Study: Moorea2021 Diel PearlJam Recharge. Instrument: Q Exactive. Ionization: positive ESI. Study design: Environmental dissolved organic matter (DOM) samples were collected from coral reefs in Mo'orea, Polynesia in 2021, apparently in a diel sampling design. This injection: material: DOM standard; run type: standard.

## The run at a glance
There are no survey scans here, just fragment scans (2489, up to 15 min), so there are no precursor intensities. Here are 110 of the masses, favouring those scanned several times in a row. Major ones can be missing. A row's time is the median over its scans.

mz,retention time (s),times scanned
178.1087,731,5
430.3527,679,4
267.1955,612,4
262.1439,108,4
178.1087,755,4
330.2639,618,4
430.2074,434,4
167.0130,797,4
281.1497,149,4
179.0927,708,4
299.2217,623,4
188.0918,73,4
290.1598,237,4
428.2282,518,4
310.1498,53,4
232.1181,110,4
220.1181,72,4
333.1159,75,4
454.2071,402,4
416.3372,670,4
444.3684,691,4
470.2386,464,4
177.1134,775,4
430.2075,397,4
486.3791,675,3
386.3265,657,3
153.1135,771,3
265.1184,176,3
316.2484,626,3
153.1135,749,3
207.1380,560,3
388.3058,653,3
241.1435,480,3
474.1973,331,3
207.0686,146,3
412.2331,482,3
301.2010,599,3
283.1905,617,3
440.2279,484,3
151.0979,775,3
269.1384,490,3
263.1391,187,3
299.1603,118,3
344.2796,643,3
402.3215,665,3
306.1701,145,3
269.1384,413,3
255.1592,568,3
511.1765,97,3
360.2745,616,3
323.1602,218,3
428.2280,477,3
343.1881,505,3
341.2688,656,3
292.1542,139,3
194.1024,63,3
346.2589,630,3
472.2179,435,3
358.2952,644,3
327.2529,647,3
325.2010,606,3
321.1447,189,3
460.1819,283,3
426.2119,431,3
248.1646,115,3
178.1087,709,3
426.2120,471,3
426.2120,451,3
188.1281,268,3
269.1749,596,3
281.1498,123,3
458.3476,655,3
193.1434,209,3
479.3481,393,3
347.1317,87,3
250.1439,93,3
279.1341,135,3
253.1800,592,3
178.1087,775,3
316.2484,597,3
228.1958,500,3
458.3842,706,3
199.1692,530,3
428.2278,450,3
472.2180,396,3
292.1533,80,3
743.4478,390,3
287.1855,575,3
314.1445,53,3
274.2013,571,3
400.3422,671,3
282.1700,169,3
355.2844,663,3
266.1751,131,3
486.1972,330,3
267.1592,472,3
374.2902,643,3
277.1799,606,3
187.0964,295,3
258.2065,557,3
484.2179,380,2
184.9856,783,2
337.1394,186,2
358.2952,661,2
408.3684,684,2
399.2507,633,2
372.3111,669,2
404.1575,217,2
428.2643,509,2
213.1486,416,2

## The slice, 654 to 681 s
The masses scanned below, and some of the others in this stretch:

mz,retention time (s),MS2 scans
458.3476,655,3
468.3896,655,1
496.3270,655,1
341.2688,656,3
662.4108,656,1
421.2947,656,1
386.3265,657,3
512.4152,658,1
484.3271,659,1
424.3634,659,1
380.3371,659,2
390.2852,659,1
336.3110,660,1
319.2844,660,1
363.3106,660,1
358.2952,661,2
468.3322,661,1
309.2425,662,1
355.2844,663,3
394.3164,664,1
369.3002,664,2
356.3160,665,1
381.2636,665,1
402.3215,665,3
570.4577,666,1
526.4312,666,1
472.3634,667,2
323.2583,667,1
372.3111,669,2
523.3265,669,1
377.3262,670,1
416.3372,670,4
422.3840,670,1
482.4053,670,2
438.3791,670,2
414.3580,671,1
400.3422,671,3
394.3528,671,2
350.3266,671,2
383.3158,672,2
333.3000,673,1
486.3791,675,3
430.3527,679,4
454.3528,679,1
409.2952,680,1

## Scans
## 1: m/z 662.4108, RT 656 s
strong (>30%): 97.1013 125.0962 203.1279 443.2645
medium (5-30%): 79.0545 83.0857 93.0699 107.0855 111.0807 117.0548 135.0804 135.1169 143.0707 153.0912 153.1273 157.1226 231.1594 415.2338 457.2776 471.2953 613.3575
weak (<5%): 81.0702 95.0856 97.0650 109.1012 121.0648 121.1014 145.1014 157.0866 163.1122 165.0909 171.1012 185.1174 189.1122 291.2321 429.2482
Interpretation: Likely formula C33H56O12 ([M+NH4]+, ion C33H60NO12+).
Peaks: 613.3575 = C32H53O11+; 471.2953 = C25H43O8+ (C8H17NO4 lost); 443.2645 = C23H39O8+; 429.2482 = C22H37O8+; 415.2338 = C21H35O8+; 231.1594 = C12H23O4+; 203.1279 = C10H19O4+; 185.1174 = C10H17O3+; 171.1012 = C9H15O3+; 163.1122 = C11H15O+; 157.1226 = C9H17O2+; 153.1273 = C10H17O+; 153.0912 = C9H13O2+; 143.0707 = C7H11O3+; 135.1169 = C10H15+; 135.0804 = C9H11O+; 125.0962 = C8H13O+; 121.0648 = C8H9O+; 117.0548 = C5H9O3+; 111.0807 = C7H11O+; 107.0855 = C8H11+; 97.1013 = C7H13+; 93.0699 = C7H9+; 83.0857 = C6H11+; 81.0702 = C6H9+; 79.0545 = C6H7+
Possible structures for C33H56O12 [M+NH4]+ (probability): COC(=O)CCCCCCCC(=O)OCC(COC(=O)CCCCCCCC(=O)OC)OC(=O)CCCCCCCC(=O)OC (in silico), p=0.17; not listed, p=0.83

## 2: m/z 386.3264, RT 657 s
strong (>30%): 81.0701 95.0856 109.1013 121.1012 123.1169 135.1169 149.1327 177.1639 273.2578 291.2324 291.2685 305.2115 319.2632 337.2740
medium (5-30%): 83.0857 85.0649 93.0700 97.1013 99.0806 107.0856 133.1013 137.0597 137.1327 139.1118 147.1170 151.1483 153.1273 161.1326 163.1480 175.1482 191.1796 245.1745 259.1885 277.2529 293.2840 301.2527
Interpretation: Ion formula C22H44NO4+; adduct and structure open. Class: Fatty Acyls.
Peaks: 337.2740 = C21H37O3+; 319.2632 = C21H35O2+; 301.2527 = C21H33O+; 293.2840 = C20H37O+ (C2H7NO3 lost); 291.2685 = C20H35O+; 291.2324 = C19H31O2+; 277.2529 = C19H33O+; 273.2578 = C20H33+; 245.1745 = C13H25O4+ (C9H19N lost); 191.1796 = C14H23+; 177.1639 = C13H21+; 175.1482 = C13H19+; 163.1480 = C12H19+; 161.1326 = C12H17+; 153.1273 = C10H17O+; 151.1483 = C11H19+; 149.1327 = C11H17+; 147.1170 = C11H15+; 139.1118 = C9H15O+; 137.1327 = C10H17+; 137.0597 = C8H9O2+; 135.1169 = C10H15+; 133.1013 = C10H13+; 123.1169 = C9H15+; 121.1012 = C9H13+; 109.1013 = C8H13+; 107.0856 = C8H11+; 99.0806 = C6H11O+; 97.1013 = C7H13+; 95.0856 = C7H11+; 93.0700 = C7H9+; 85.0649 = C5H9O+; 83.0857 = C6H11+; 81.0701 = C6H9+

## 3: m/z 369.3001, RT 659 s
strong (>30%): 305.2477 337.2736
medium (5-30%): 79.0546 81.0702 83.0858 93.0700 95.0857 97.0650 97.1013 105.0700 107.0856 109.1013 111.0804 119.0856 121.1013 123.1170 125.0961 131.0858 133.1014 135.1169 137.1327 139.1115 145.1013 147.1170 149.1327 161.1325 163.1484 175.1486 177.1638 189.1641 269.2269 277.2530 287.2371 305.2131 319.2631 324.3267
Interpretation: Likely formula C22H40O4 ([M+H]+, ion C22H41O4+). Class: Fatty Acyls.
Peaks: 337.2736 = C21H37O3+ (CH4O lost); 319.2631 = C21H35O2+; 305.2477 = C20H33O2+; 287.2371 = C20H31O+; 277.2530 = C19H33O+ (C3H8O3 lost); 269.2269 = C20H29+; 189.1641 = C14H21+; 177.1638 = C13H21+ (C9H20O4 lost); 175.1486 = C13H19+; 163.1484 = C12H19+; 161.1325 = C12H17+; 149.1327 = C11H17+; 147.1170 = C11H15+; 145.1013 = C11H13+; 139.1115 = C9H15O+; 137.1327 = C10H17+; 135.1169 = C10H15+; 133.1014 = C10H13+; 131.0858 = C10H11+; 125.0961 = C8H13O+; 123.1170 = C9H15+; 121.1013 = C9H13+; 119.0856 = C9H11+; 111.0804 = C7H11O+; 109.1013 = C8H13+; 107.0856 = C8H11+; 105.0700 = C8H9+; 97.1013 = C7H13+; 97.0650 = C6H9O+; 95.0857 = C7H11+; 93.0700 = C7H9+; 83.0858 = C6H11+; 81.0702 = C6H9+; 79.0546 = C6H7+
Possible structures for C22H40O4 [M+H]+ (probability): dimethyl (E)-icos-10-enedioate, COC(=O)CCCCCCCCC=CCCCCCCCCC(=O)OC, p=0.47; not listed, p=0.53

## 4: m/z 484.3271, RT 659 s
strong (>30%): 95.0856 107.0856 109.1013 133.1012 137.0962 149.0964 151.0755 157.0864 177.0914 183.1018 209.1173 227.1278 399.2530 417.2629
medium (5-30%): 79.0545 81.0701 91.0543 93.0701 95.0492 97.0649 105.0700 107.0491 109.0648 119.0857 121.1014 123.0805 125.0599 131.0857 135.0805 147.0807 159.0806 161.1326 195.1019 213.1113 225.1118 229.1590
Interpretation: Likely formula C26H42O7 ([M+NH4]+, ion C26H46NO7+).
Peaks: 417.2629 = C25H37O5+; 399.2530 = C25H35O4+; 229.1590 = C16H21O+; 227.1278 = C12H19O4+; 225.1118 = C12H17O4+; 209.1173 = C12H17O3+; 195.1019 = C11H15O3+; 183.1018 = C10H15O3+; 177.0914 = C11H13O2+; 161.1326 = C12H17+; 159.0806 = C11H11O+; 157.0864 = C8H13O3+; 151.0755 = C9H11O2+; 149.0964 = C10H13O+; 147.0807 = C10H11O+; 137.0962 = C9H13O+; 135.0805 = C9H11O+; 133.1012 = C10H13+; 131.0857 = C10H11+; 125.0599 = C7H9O2+; 123.0805 = C8H11O+; 121.1014 = C9H13+; 119.0857 = C9H11+; 109.1013 = C8H13+; 109.0648 = C7H9O+; 107.0856 = C8H11+; 107.0491 = C7H7O+; 105.0700 = C8H9+; 97.0649 = C6H9O+; 95.0856 = C7H11+; 95.0492 = C6H7O+; 93.0701 = C7H9+; 91.0543 = C7H7+; 81.0701 = C6H9+; 79.0545 = C6H7+

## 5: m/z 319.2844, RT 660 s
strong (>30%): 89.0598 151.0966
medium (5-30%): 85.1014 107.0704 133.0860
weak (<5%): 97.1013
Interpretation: [M+H]+ of Triethylene Glycol Monododecyl Ether (C18H38O4); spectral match. O(CCOCCO)CCOCCCCCCCCCCCC Branching and double-bond position are not determined by this spectrum.
Peaks: 151.0966 = C6H15O4+ (C12H24 lost); 107.0704 = C4H11O3+; 97.1013 = C7H13+; 85.1014 = C6H13+

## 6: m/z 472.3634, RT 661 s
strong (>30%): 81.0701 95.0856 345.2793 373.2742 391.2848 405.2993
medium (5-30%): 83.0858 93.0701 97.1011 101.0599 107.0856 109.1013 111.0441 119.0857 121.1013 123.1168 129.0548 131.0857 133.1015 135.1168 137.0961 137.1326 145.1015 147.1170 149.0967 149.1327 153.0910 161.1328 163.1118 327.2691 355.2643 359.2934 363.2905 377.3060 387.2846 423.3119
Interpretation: Ion formula C26H50NO6+; adduct and structure open.
Peaks: 423.3119 = C25H43O5+; 405.2993 = C25H41O4+; 391.2848 = C24H39O4+; 377.3060 = C24H41O3+; 373.2742 = C24H37O3+; 363.2905 = C23H39O3+; 355.2643 = C24H35O2+; 345.2793 = C23H37O2+; 327.2691 = C23H35O+; 163.1118 = C11H15O+; 161.1328 = C12H17+; 153.0910 = C9H13O2+; 149.1327 = C11H17+; 149.0967 = C10H13O+; 147.1170 = C11H15+; 145.1015 = C11H13+; 137.1326 = C10H17+; 137.0961 = C9H13O+; 135.1168 = C10H15+; 133.1015 = C10H13+; 131.0857 = C10H11+; 129.0548 = C6H9O3+; 123.1168 = C9H15+; 121.1013 = C9H13+; 119.0857 = C9H11+; 111.0441 = C6H7O2+; 109.1013 = C8H13+; 107.0856 = C8H11+; 101.0599 = C5H9O2+; 97.1011 = C7H13+; 95.0856 = C7H11+; 93.0701 = C7H9+; 83.0858 = C6H11+; 81.0701 = C6H9+

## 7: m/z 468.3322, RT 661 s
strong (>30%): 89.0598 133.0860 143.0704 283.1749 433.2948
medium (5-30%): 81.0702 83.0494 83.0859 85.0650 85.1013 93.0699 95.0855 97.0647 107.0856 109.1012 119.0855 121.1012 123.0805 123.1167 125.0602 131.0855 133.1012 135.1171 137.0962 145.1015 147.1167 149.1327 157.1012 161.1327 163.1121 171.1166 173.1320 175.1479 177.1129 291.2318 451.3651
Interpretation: Likely formula C26H42O6 ([M+NH4]+, ion C26H46NO6+).
Peaks: 433.2948 = C26H41O5+ (H2O + NH3 lost); 291.2318 = C19H31O2+ (C7H15NO4 lost); 175.1479 = C13H19+; 173.1320 = C13H17+; 171.1166 = C13H15+; 163.1121 = C11H15O+; 161.1327 = C12H17+; 157.1012 = C12H13+; 149.1327 = C11H17+; 147.1167 = C11H15+; 145.1015 = C11H13+; 143.0704 = C7H11O3+; 137.0962 = C9H13O+; 135.1171 = C10H15+; 133.1012 = C10H13+; 131.0855 = C10H11+; 125.0602 = C7H9O2+; 123.1167 = C9H15+; 123.0805 = C8H11O+; 121.1012 = C9H13+; 119.0855 = C9H11+; 109.1012 = C8H13+; 107.0856 = C8H11+; 97.0647 = C6H9O+; 95.0855 = C7H11+; 93.0699 = C7H9+; 85.1013 = C6H13+; 85.0650 = C5H9O+; 83.0859 = C6H11+; 83.0494 = C5H7O+; 81.0702 = C6H9+

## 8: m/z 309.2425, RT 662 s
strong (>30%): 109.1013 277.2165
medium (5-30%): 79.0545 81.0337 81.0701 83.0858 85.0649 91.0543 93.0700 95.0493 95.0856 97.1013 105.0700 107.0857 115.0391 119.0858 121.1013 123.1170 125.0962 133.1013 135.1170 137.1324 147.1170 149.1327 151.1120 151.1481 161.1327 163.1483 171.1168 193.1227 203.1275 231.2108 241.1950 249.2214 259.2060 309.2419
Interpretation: Ion formula C19H33O3+; adduct and structure open.
Peaks: 309.2419 = C19H33O3+ (precursor); 277.2165 = C18H29O2+ (CH4O lost); 259.2060 = C18H27O+; 249.2214 = C17H29O+ (C2H4O2 lost); 241.1950 = C18H25+; 231.2108 = C17H27+ (C2H6O3 lost); 193.1227 = C12H17O2+ (C7H16O lost); 163.1483 = C12H19+ (C7H14O3 lost); 161.1327 = C12H17+ (C7H16O3 lost); 151.1481 = C11H19+ (C8H14O3 lost); 151.1120 = C10H15O+ (C9H18O2 lost); 149.1327 = C11H17+ (C8H16O3 lost); 147.1170 = C11H15+ (C8H18O3 lost); 137.1324 = C10H17+ (C9H16O3 lost); 135.1170 = C10H15+ (C9H18O3 lost); 133.1013 = C10H13+ (C9H20O3 lost); 125.0962 = C8H13O+ (C11H20O2 lost); 123.1170 = C9H15+ (C10H18O3 lost); 121.1013 = C9H13+ (C10H20O3 lost); 119.0858 = C9H11+ (C10H22O3 lost); 115.0391 = C5H7O3+ (C14H26 lost); 109.1013 = C8H13+; 107.0857 = C8H11+; 105.0700 = C8H9+; 97.1013 = C7H13+; 95.0856 = C7H11+; 95.0493 = C6H7O+; 93.0700 = C7H9+; 91.0543 = C7H7+; 85.0649 = C5H9O+; 83.0858 = C6H11+; 81.0701 = C6H9+; 81.0337 = C5H5O+; 79.0545 = C6H7+

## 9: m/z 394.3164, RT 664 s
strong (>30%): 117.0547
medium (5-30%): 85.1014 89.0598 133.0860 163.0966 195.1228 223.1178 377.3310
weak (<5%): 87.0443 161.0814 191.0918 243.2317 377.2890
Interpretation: Likely formula C20H40O6 ([M+NH4]+, ion C20H44NO6+). Class: Carboxylic acids and derivatives.
Peaks: 223.1178 = C9H19O6+ (C11H25N lost); 195.1228 = C8H19O5+ (C12H25NO lost); 163.0966 = C7H15O4+; 133.0860 = C6H13O3+; 117.0547 = C5H9O3+; 89.0598 = C4H9O2+; 87.0443 = C4H7O2+; 85.1014 = C6H13+
Possible structures for C20H40O6 [M+NH4]+ (probability): CCCCCCCCCCCOCCOCCOCCOCC(=O)OC (in silico), p=0.12; not listed, p=0.88

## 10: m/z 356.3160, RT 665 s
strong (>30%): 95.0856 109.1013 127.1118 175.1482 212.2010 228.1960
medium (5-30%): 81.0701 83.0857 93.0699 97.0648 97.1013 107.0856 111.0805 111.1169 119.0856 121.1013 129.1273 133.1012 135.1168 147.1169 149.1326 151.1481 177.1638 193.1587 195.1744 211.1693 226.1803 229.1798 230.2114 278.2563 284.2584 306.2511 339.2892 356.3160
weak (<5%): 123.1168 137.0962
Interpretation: Ion formula C21H42NO3+; adduct and structure open.
Peaks: 356.3160 = C21H42NO3+ (precursor); 339.2892 = C21H39O3+ (NH3 lost); 284.2584 = C17H34NO2+ (C4H8O lost); 230.2114 = C13H28NO2+ (C8H14O lost); 229.1798 = C13H25O3+ (C8H17N lost); 228.1960 = C13H26NO2+ (C8H16O lost); 226.1803 = C13H24NO2+ (C8H18O lost); 212.2010 = C13H26NO+ (C8H16O2 lost); 211.1693 = C13H23O2+ (C8H19NO lost); 195.1744 = C13H23O+ (C8H19NO2 lost); 193.1587 = C13H21O+; 177.1638 = C13H21+; 175.1482 = C13H19+; 151.1481 = C11H19+; 149.1326 = C11H17+; 147.1169 = C11H15+; 137.0962 = C9H13O+; 135.1168 = C10H15+; 133.1012 = C10H13+; 129.1273 = C8H17O+; 127.1118 = C8H15O+; 123.1168 = C9H15+; 121.1013 = C9H13+; 119.0856 = C9H11+; 111.1169 = C8H15+; 111.0805 = C7H11O+; 109.1013 = C8H13+; 107.0856 = C8H11+; 97.1013 = C7H13+; 97.0648 = C6H9O+; 95.0856 = C7H11+; 93.0699 = C7H9+; 83.0857 = C6H11+; 81.0701 = C6H9+

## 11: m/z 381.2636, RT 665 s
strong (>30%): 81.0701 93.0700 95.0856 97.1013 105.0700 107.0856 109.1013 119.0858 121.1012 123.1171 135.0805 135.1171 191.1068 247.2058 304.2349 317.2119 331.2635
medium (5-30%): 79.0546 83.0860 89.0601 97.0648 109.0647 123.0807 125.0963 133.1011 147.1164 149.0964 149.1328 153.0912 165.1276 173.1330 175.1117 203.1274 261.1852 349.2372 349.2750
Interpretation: Ion formula C22H37O5+; adduct and structure open.
Peaks: 349.2372 = C21H33O4+ (CH4O lost); 317.2119 = C20H29O3+; 261.1852 = C17H25O2+ (C5H12O3 lost); 247.2058 = C17H27O+ (C5H10O4 lost); 203.1274 = C10H19O4+ (C12H18O lost); 191.1068 = C12H15O2+ (C10H22O3 lost); 175.1117 = C12H15O+; 173.1330 = C13H17+; 165.1276 = C11H17O+; 153.0912 = C9H13O2+; 149.1328 = C11H17+; 149.0964 = C10H13O+; 147.1164 = C11H15+; 135.1171 = C10H15+; 135.0805 = C9H11O+; 133.1011 = C10H13+; 125.0963 = C8H13O+; 123.1171 = C9H15+; 123.0807 = C8H11O+; 121.1012 = C9H13+; 119.0858 = C9H11+; 109.1013 = C8H13+; 109.0647 = C7H9O+; 107.0856 = C8H11+; 105.0700 = C8H9+; 97.1013 = C7H13+; 97.0648 = C6H9O+; 95.0856 = C7H11+; 93.0700 = C7H9+; 83.0860 = C6H11+; 81.0701 = C6H9+; 79.0546 = C6H7+

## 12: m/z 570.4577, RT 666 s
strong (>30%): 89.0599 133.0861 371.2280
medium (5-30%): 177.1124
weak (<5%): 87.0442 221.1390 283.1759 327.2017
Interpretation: Likely formula C29H60O9 ([M+NH4]+, ion C29H64NO9+). Class: Organooxygen compounds.
Peaks: 371.2280 = C16H35O9+ (C13H29N lost); 283.1759 = C12H27O7+; 177.1124 = C8H17O4+; 133.0861 = C6H13O3+; 89.0599 = C4H9O2+; 87.0442 = C4H7O2+
Possible structures for C29H60O9 [M+NH4]+ (probability): CCCCCCCCCCCC(C)OCCOCCOCCOCCOCCOCCOCCOCCO, p=0.26; CCCCCCCCCCCCCOCCOCCOCCOCCOCCOCCOCCOCCO, p=0.14; CCCCCCCCCCC(CC)OCCOCCOCCOCCOCCOCCOCCOCCO (in silico), p=0.04; CCCCCCC(CCCCCC)OCCOCCOCCOCCOCCOCCOCCOCCO (in silico), p=0.03; not listed, p=0.53

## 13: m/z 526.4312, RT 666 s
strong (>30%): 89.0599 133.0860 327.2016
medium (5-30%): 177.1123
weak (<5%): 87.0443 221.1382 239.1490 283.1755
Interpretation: Likely formula C27H56O8 ([M+NH4]+, ion C27H60NO8+). Class: Organooxygen compounds.
Peaks: 327.2016 = C14H31O8+ (C13H29N lost); 283.1755 = C12H27O7+; 239.1490 = C10H23O6+
Possible structures for C27H56O8 [M+NH4]+ (probability): CCCCCCCCCCCCCOCCOCCOCCOCCOCCOCCOCCO, p=0.19; CCCCCCCCCCCC(C)OCCOCCOCCOCCOCCOCCOCCO (in silico), p=0.10; not listed, p=0.71

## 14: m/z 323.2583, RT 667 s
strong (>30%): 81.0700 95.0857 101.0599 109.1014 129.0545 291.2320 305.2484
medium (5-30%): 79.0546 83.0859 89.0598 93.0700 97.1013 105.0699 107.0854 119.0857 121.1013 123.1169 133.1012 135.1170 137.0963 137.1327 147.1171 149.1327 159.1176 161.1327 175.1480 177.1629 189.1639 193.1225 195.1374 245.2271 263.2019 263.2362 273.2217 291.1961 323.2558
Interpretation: Ion formula C20H35O3+; adduct and structure open.
Peaks: 323.2558 = C20H35O3+ (precursor); 305.2484 = C20H33O2+ (H2O lost); 291.2320 = C19H31O2+ (CH4O lost); 273.2217 = C19H29O+; 263.2362 = C18H31O+ (C2H4O2 lost); 245.2271 = C18H29+ (C2H6O3 lost); 195.1374 = C12H19O2+ (C8H16O lost); 193.1225 = C12H17O2+ (C8H18O lost); 189.1639 = C14H21+ (C6H14O3 lost); 177.1629 = C13H21+ (C7H14O3 lost); 175.1480 = C13H19+ (C7H16O3 lost); 161.1327 = C12H17+ (C8H18O3 lost); 159.1176 = C12H15+; 149.1327 = C11H17+ (C9H18O3 lost); 147.1171 = C11H15+ (C9H20O3 lost); 137.1327 = C10H17+ (C10H18O3 lost); 137.0963 = C9H13O+ (C11H22O2 lost); 135.1170 = C10H15+ (C10H20O3 lost); 133.1012 = C10H13+ (C10H22O3 lost); 129.0545 = C6H9O3+ (C14H26 lost); 123.1169 = C9H15+; 121.1013 = C9H13+; 119.0857 = C9H11+; 109.1014 = C8H13+; 107.0854 = C8H11+; 105.0699 = C8H9+; 101.0599 = C5H9O2+; 97.1013 = C7H13+; 95.0857 = C7H11+; 93.0700 = C7H9+; 83.0859 = C6H11+; 81.0700 = C6H9+; 79.0546 = C6H7+

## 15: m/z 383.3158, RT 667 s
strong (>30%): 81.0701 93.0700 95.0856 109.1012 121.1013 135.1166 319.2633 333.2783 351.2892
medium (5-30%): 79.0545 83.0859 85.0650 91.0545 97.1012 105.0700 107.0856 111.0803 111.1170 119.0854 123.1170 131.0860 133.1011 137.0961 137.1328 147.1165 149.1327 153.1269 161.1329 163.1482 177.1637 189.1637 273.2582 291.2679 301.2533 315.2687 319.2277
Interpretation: Likely formula C23H42O4 ([M+H]+, ion C23H43O4+). Class: Fatty Acyls.
Peaks: 351.2892 = C22H39O3+ (CH4O lost); 333.2783 = C22H37O2+; 319.2633 = C21H35O2+; 315.2687 = C22H35O+; 301.2533 = C21H33O+; 291.2679 = C20H35O+ (C3H8O3 lost); 273.2582 = C20H33+; 189.1637 = C14H21+; 177.1637 = C13H21+; 163.1482 = C12H19+; 161.1329 = C12H17+; 153.1269 = C10H17O+; 149.1327 = C11H17+; 147.1165 = C11H15+; 137.1328 = C10H17+; 137.0961 = C9H13O+; 135.1166 = C10H15+; 133.1011 = C10H13+; 131.0860 = C10H11+; 123.1170 = C9H15+; 121.1013 = C9H13+; 119.0854 = C9H11+; 111.1170 = C8H15+; 111.0803 = C7H11O+; 109.1012 = C8H13+; 107.0856 = C8H11+; 105.0700 = C8H9+; 97.1012 = C7H13+; 95.0856 = C7H11+; 93.0700 = C7H9+; 91.0545 = C7H7+; 85.0650 = C5H9O+; 83.0859 = C6H11+; 81.0701 = C6H9+; 79.0545 = C6H7+
Possible structures for C23H42O4 [M+H]+ (probability): dimethyl henicos-10-enedioate, COC(=O)CCCCCCCCC=CCCCCCCCCCC(=O)OC, p=0.15; not listed, p=0.85

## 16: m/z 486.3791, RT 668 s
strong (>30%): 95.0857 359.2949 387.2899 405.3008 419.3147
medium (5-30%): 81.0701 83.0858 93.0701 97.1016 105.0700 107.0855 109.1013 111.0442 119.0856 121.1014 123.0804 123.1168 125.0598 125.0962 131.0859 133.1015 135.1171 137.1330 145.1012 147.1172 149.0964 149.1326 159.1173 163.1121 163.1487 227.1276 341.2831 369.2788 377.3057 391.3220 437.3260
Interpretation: Ion formula C27H52NO6+; adduct and structure open.
Peaks: 437.3260 = C26H45O5+; 419.3147 = C26H43O4+; 405.3008 = C25H41O4+; 391.3220 = C25H43O3+; 387.2899 = C25H39O3+; 377.3057 = C24H41O3+; 369.2788 = C25H37O2+; 359.2949 = C24H39O2+; 341.2831 = C24H37O+; 227.1276 = C12H19O4+; 163.1487 = C12H19+; 163.1121 = C11H15O+; 159.1173 = C12H15+; 149.1326 = C11H17+; 149.0964 = C10H13O+; 147.1172 = C11H15+; 145.1012 = C11H13+; 137.1330 = C10H17+; 135.1171 = C10H15+; 133.1015 = C10H13+; 131.0859 = C10H11+; 125.0962 = C8H13O+; 125.0598 = C7H9O2+; 123.1168 = C9H15+; 123.0804 = C8H11O+; 121.1014 = C9H13+; 119.0856 = C9H11+; 111.0442 = C6H7O2+; 109.1013 = C8H13+; 107.0855 = C8H11+; 105.0700 = C8H9+; 97.1016 = C7H13+; 95.0857 = C7H11+; 93.0701 = C7H9+; 83.0858 = C6H11+; 81.0701 = C6H9+

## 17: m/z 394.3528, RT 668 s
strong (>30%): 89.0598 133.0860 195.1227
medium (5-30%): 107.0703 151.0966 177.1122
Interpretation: Likely formula C21H44O5 ([M+NH4]+, ion C21H48NO5+). Class: Organooxygen compounds.
Peaks: 195.1227 = C8H19O5+ (C13H29N lost); 151.0966 = C6H15O4+; 107.0703 = C4H11O3+
Possible structures for C21H44O5 [M+NH4]+ (probability): 2-[2-[2-(2-tridecoxyethoxy)ethoxy]ethoxy]ethanol, CCCCCCCCCCCCCOCCOCCOCCOCCO, p=0.13; 2-[2-[2-(2-tridecan-7-yloxyethoxy)ethoxy]ethoxy]ethanol, CCCCCCC(CCCCCC)OCCOCCOCCOCCO, p=0.06; CCCCCCCCCCCC(C)OCCOCCOCCOCCO (in silico), p=0.04; not listed, p=0.77

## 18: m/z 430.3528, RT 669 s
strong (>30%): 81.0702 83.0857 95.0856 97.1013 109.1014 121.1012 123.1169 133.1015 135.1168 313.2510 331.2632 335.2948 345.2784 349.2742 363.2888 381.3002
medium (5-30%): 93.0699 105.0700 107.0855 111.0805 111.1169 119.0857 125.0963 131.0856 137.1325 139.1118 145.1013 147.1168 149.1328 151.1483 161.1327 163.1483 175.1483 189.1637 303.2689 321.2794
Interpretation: Likely formula C24H44O5 ([M+NH4]+, ion C24H48NO5+).
Peaks: 381.3002 = C23H41O4+; 363.2888 = C23H39O3+; 349.2742 = C22H37O3+; 345.2784 = C23H37O2+; 335.2948 = C22H39O2+; 331.2632 = C22H35O2+; 321.2794 = C21H37O2+; 303.2689 = C21H35O+; 189.1637 = C14H21+; 175.1483 = C13H19+; 163.1483 = C12H19+; 161.1327 = C12H17+; 151.1483 = C11H19+; 149.1328 = C11H17+; 147.1168 = C11H15+; 145.1013 = C11H13+; 139.1118 = C9H15O+; 137.1325 = C10H17+; 135.1168 = C10H15+; 133.1015 = C10H13+; 131.0856 = C10H11+; 125.0963 = C8H13O+; 123.1169 = C9H15+; 121.1012 = C9H13+; 119.0857 = C9H11+; 111.1169 = C8H15+; 111.0805 = C7H11O+; 109.1014 = C8H13+; 107.0855 = C8H11+; 105.0700 = C8H9+; 97.1013 = C7H13+; 95.0856 = C7H11+; 93.0699 = C7H9+; 83.0857 = C6H11+; 81.0702 = C6H9+

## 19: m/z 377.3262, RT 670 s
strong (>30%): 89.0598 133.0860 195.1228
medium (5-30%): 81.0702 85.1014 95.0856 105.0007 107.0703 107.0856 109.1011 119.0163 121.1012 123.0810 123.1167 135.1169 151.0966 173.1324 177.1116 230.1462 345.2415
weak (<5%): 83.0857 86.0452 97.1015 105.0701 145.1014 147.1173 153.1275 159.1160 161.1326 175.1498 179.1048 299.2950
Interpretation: Elutes with scan 17, and together they fit one molecule, C21H44O5, as [M+NH4]+ there and [M+H]+ here. [M+H]+ of C21H44O5; a weak lead is 2-[2-[2-(2-tridecoxyethoxy)ethoxy]ethoxy]ethanol, CCCCCCCCCCCCCOCCOCCOCCOCCO or something close to it. Class: Organooxygen compounds.
Peaks: 195.1228 = C8H19O5+ (C13H26 lost); 173.1324 = C13H17+; 161.1326 = C12H17+; 159.1160 = C12H15+; 151.0966 = C6H15O4+; 145.1014 = C11H13+; 135.1169 = C10H15+; 123.1167 = C9H15+; 123.0810 = C8H11O+; 121.1012 = C9H13+; 109.1011 = C8H13+; 107.0856 = C8H11+; 107.0703 = C4H11O3+; 105.0701 = C8H9+; 97.1015 = C7H13+; 95.0856 = C7H11+; 85.1014 = C6H13+; 81.0702 = C6H9+

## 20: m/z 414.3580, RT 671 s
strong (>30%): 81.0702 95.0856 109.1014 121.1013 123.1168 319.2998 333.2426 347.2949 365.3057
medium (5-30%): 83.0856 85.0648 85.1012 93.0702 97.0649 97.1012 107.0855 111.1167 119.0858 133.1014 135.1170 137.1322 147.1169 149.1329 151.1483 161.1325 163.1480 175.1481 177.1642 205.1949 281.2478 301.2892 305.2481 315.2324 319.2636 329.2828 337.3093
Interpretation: Likely formula C24H44O4 ([M+NH4]+, ion C24H48NO4+).
Peaks: 365.3057 = C23H41O3+; 347.2949 = C23H39O2+; 319.2998 = C22H39O+; 319.2636 = C21H35O2+; 301.2892 = C22H37+; 281.2478 = C18H33O2+ (C6H15NO2 lost); 205.1949 = C15H25+; 177.1642 = C13H21+; 175.1481 = C13H19+; 163.1480 = C12H19+; 161.1325 = C12H17+; 151.1483 = C11H19+; 149.1329 = C11H17+; 147.1169 = C11H15+; 137.1322 = C10H17+; 135.1170 = C10H15+; 133.1014 = C10H13+; 123.1168 = C9H15+; 121.1013 = C9H13+; 119.0858 = C9H11+; 111.1167 = C8H15+; 109.1014 = C8H13+; 107.0855 = C8H11+; 97.1012 = C7H13+; 97.0649 = C6H9O+; 95.0856 = C7H11+; 93.0702 = C7H9+; 85.1012 = C6H13+; 85.0648 = C5H9O+; 83.0856 = C6H11+; 81.0702 = C6H9+

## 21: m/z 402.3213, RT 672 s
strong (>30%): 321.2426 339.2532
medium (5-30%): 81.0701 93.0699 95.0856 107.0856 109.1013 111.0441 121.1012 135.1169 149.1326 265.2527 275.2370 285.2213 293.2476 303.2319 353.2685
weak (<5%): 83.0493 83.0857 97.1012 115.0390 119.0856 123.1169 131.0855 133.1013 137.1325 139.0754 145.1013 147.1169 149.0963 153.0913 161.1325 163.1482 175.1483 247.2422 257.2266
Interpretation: Ion formula C22H44NO5+; adduct and structure open.
Peaks: 353.2685 = C21H37O4+; 339.2532 = C20H35O4+; 321.2426 = C20H33O3+; 303.2319 = C20H31O2+; 293.2476 = C19H33O2+; 285.2213 = C20H29O+; 275.2370 = C19H31O+; 265.2527 = C18H33O+ (C4H11NO4 lost); 149.1326 = C11H17+; 135.1169 = C10H15+; 123.1169 = C9H15+; 121.1012 = C9H13+; 111.0441 = C6H7O2+; 109.1013 = C8H13+; 107.0856 = C8H11+; 95.0856 = C7H11+; 93.0699 = C7H9+; 83.0857 = C6H11+; 81.0701 = C6H9+

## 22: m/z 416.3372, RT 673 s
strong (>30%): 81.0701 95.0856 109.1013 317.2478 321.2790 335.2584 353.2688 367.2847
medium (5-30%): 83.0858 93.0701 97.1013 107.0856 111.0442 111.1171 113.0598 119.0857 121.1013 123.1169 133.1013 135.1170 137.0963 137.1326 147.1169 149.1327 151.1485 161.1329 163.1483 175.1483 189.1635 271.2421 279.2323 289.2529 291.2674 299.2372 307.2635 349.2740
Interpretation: Likely formula C23H42O5 ([M+NH4]+, ion C23H46NO5+).
Peaks: 367.2847 = C22H39O4+; 353.2688 = C21H37O4+; 349.2740 = C22H37O3+; 335.2584 = C21H35O3+; 321.2790 = C21H37O2+; 317.2478 = C21H33O2+; 307.2635 = C20H35O2+; 299.2372 = C21H31O+; 289.2529 = C20H33O+; 271.2421 = C20H31+; 189.1635 = C14H21+; 175.1483 = C13H19+; 163.1483 = C12H19+; 161.1329 = C12H17+; 151.1485 = C11H19+; 149.1327 = C11H17+; 147.1169 = C11H15+; 137.1326 = C10H17+; 137.0963 = C9H13O+; 135.1170 = C10H15+; 133.1013 = C10H13+; 123.1169 = C9H15+; 121.1013 = C9H13+; 119.0857 = C9H11+; 113.0598 = C6H9O2+; 111.1171 = C8H15+; 111.0442 = C6H7O2+; 109.1013 = C8H13+; 107.0856 = C8H11+; 97.1013 = C7H13+; 95.0856 = C7H11+; 93.0701 = C7H9+; 83.0858 = C6H11+; 81.0701 = C6H9+

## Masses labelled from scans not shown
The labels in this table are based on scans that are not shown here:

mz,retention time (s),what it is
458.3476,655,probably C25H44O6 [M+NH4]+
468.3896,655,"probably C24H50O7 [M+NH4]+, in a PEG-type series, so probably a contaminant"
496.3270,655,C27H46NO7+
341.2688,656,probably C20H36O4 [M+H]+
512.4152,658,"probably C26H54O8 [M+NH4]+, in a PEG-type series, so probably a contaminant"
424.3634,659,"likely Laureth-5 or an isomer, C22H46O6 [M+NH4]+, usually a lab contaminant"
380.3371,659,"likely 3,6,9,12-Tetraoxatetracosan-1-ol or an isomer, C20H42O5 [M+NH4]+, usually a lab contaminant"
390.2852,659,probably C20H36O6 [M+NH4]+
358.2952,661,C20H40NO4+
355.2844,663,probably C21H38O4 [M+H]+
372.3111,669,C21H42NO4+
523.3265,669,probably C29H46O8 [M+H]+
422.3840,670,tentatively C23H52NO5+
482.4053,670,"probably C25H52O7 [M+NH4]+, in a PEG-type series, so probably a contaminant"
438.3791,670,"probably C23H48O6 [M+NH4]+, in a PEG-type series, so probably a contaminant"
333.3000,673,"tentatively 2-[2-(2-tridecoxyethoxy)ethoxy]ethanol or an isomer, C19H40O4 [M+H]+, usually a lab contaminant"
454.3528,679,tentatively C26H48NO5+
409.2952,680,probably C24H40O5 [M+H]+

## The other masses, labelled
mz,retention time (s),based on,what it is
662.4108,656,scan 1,probably C33H56O12 [M+NH4]+
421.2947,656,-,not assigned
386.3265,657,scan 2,C22H44NO4+
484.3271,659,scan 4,probably C26H42O7 [M+NH4]+
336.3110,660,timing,"probably [M+NH4]+ of the molecule that gives 319.2844 (putatively Triethylene Glycol Monododecyl Ether or an isomer), usually a lab contaminant"
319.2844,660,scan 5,"putatively Triethylene Glycol Monododecyl Ether or an isomer, C18H38O4 [M+H]+, usually a lab contaminant"
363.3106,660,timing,"probably [M+H]+ of the molecule that gives 380.3371 (likely 3,6,9,12-Tetraoxatetracosan-1-ol or an isomer), usually a lab contaminant"
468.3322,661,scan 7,probably C26H42O6 [M+NH4]+
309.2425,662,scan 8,C19H33O3+
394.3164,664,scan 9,probably C20H40O6 [M+NH4]+
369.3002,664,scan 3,probably C22H40O4 [M+H]+
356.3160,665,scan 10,C21H42NO3+
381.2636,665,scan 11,C22H37O5+
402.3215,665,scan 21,C22H44NO5+
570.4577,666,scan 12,"probably C29H60O9 [M+NH4]+, in a PEG-type series, so probably a contaminant"
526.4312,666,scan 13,"probably C27H56O8 [M+NH4]+, in a PEG-type series, so probably a contaminant"
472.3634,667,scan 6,C26H50NO6+
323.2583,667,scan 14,C20H35O3+
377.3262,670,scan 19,"tentatively 2-[2-[2-(2-tridecoxyethoxy)ethoxy]ethoxy]ethanol or an isomer, C21H44O5 [M+H]+, usually a lab contaminant"
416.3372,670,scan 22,probably C23H42O5 [M+NH4]+
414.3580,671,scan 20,probably C24H44O4 [M+NH4]+
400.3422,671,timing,probably [M+NH4]+ of the molecule that gives 383.3158 (C23H42O4)
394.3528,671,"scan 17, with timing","probably [M+NH4]+ of the molecule that gives 377.3262 (C21H44O5), usually a lab contaminant"
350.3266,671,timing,"probably [M+NH4]+ of the molecule that gives 333.3000 (tentatively 2-[2-(2-tridecoxyethoxy)ethoxy]ethanol or an isomer), usually a lab contaminant"
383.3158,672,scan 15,probably C23H42O4 [M+H]+
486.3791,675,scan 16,C27H52NO6+
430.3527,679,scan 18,probably C24H44O5 [M+NH4]+

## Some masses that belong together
- At 659 s, 2 masses probably come from one molecule, likely 3,6,9,12-Tetraoxatetracosan-1-ol or an isomer (C20H42O5), usually a lab contaminant: 380.3371 [M+NH4]+ and 363.3106 [M+H]+.
- At 660 s, 2 masses probably come from one molecule, putatively Triethylene Glycol Monododecyl Ether or an isomer (C18H38O4), usually a lab contaminant: 319.2844 [M+H]+ and 336.3110 [M+NH4]+.
- At 670 s, 2 masses probably come from one molecule, tentatively 2-[2-[2-(2-tridecoxyethoxy)ethoxy]ethoxy]ethanol or an isomer (C21H44O5), usually a lab contaminant: 377.3262 [M+H]+ and 394.3528 [M+NH4]+.
- At 672 s, 2 masses probably come from one molecule, C23H42O4: 383.3158 [M+H]+ and 400.3422 [M+NH4]+.
- At 673 s, 2 masses probably come from one molecule, tentatively 2-[2-(2-tridecoxyethoxy)ethoxy]ethanol or an isomer (C19H40O4), usually a lab contaminant: 333.3000 [M+H]+ and 350.3266 [M+NH4]+.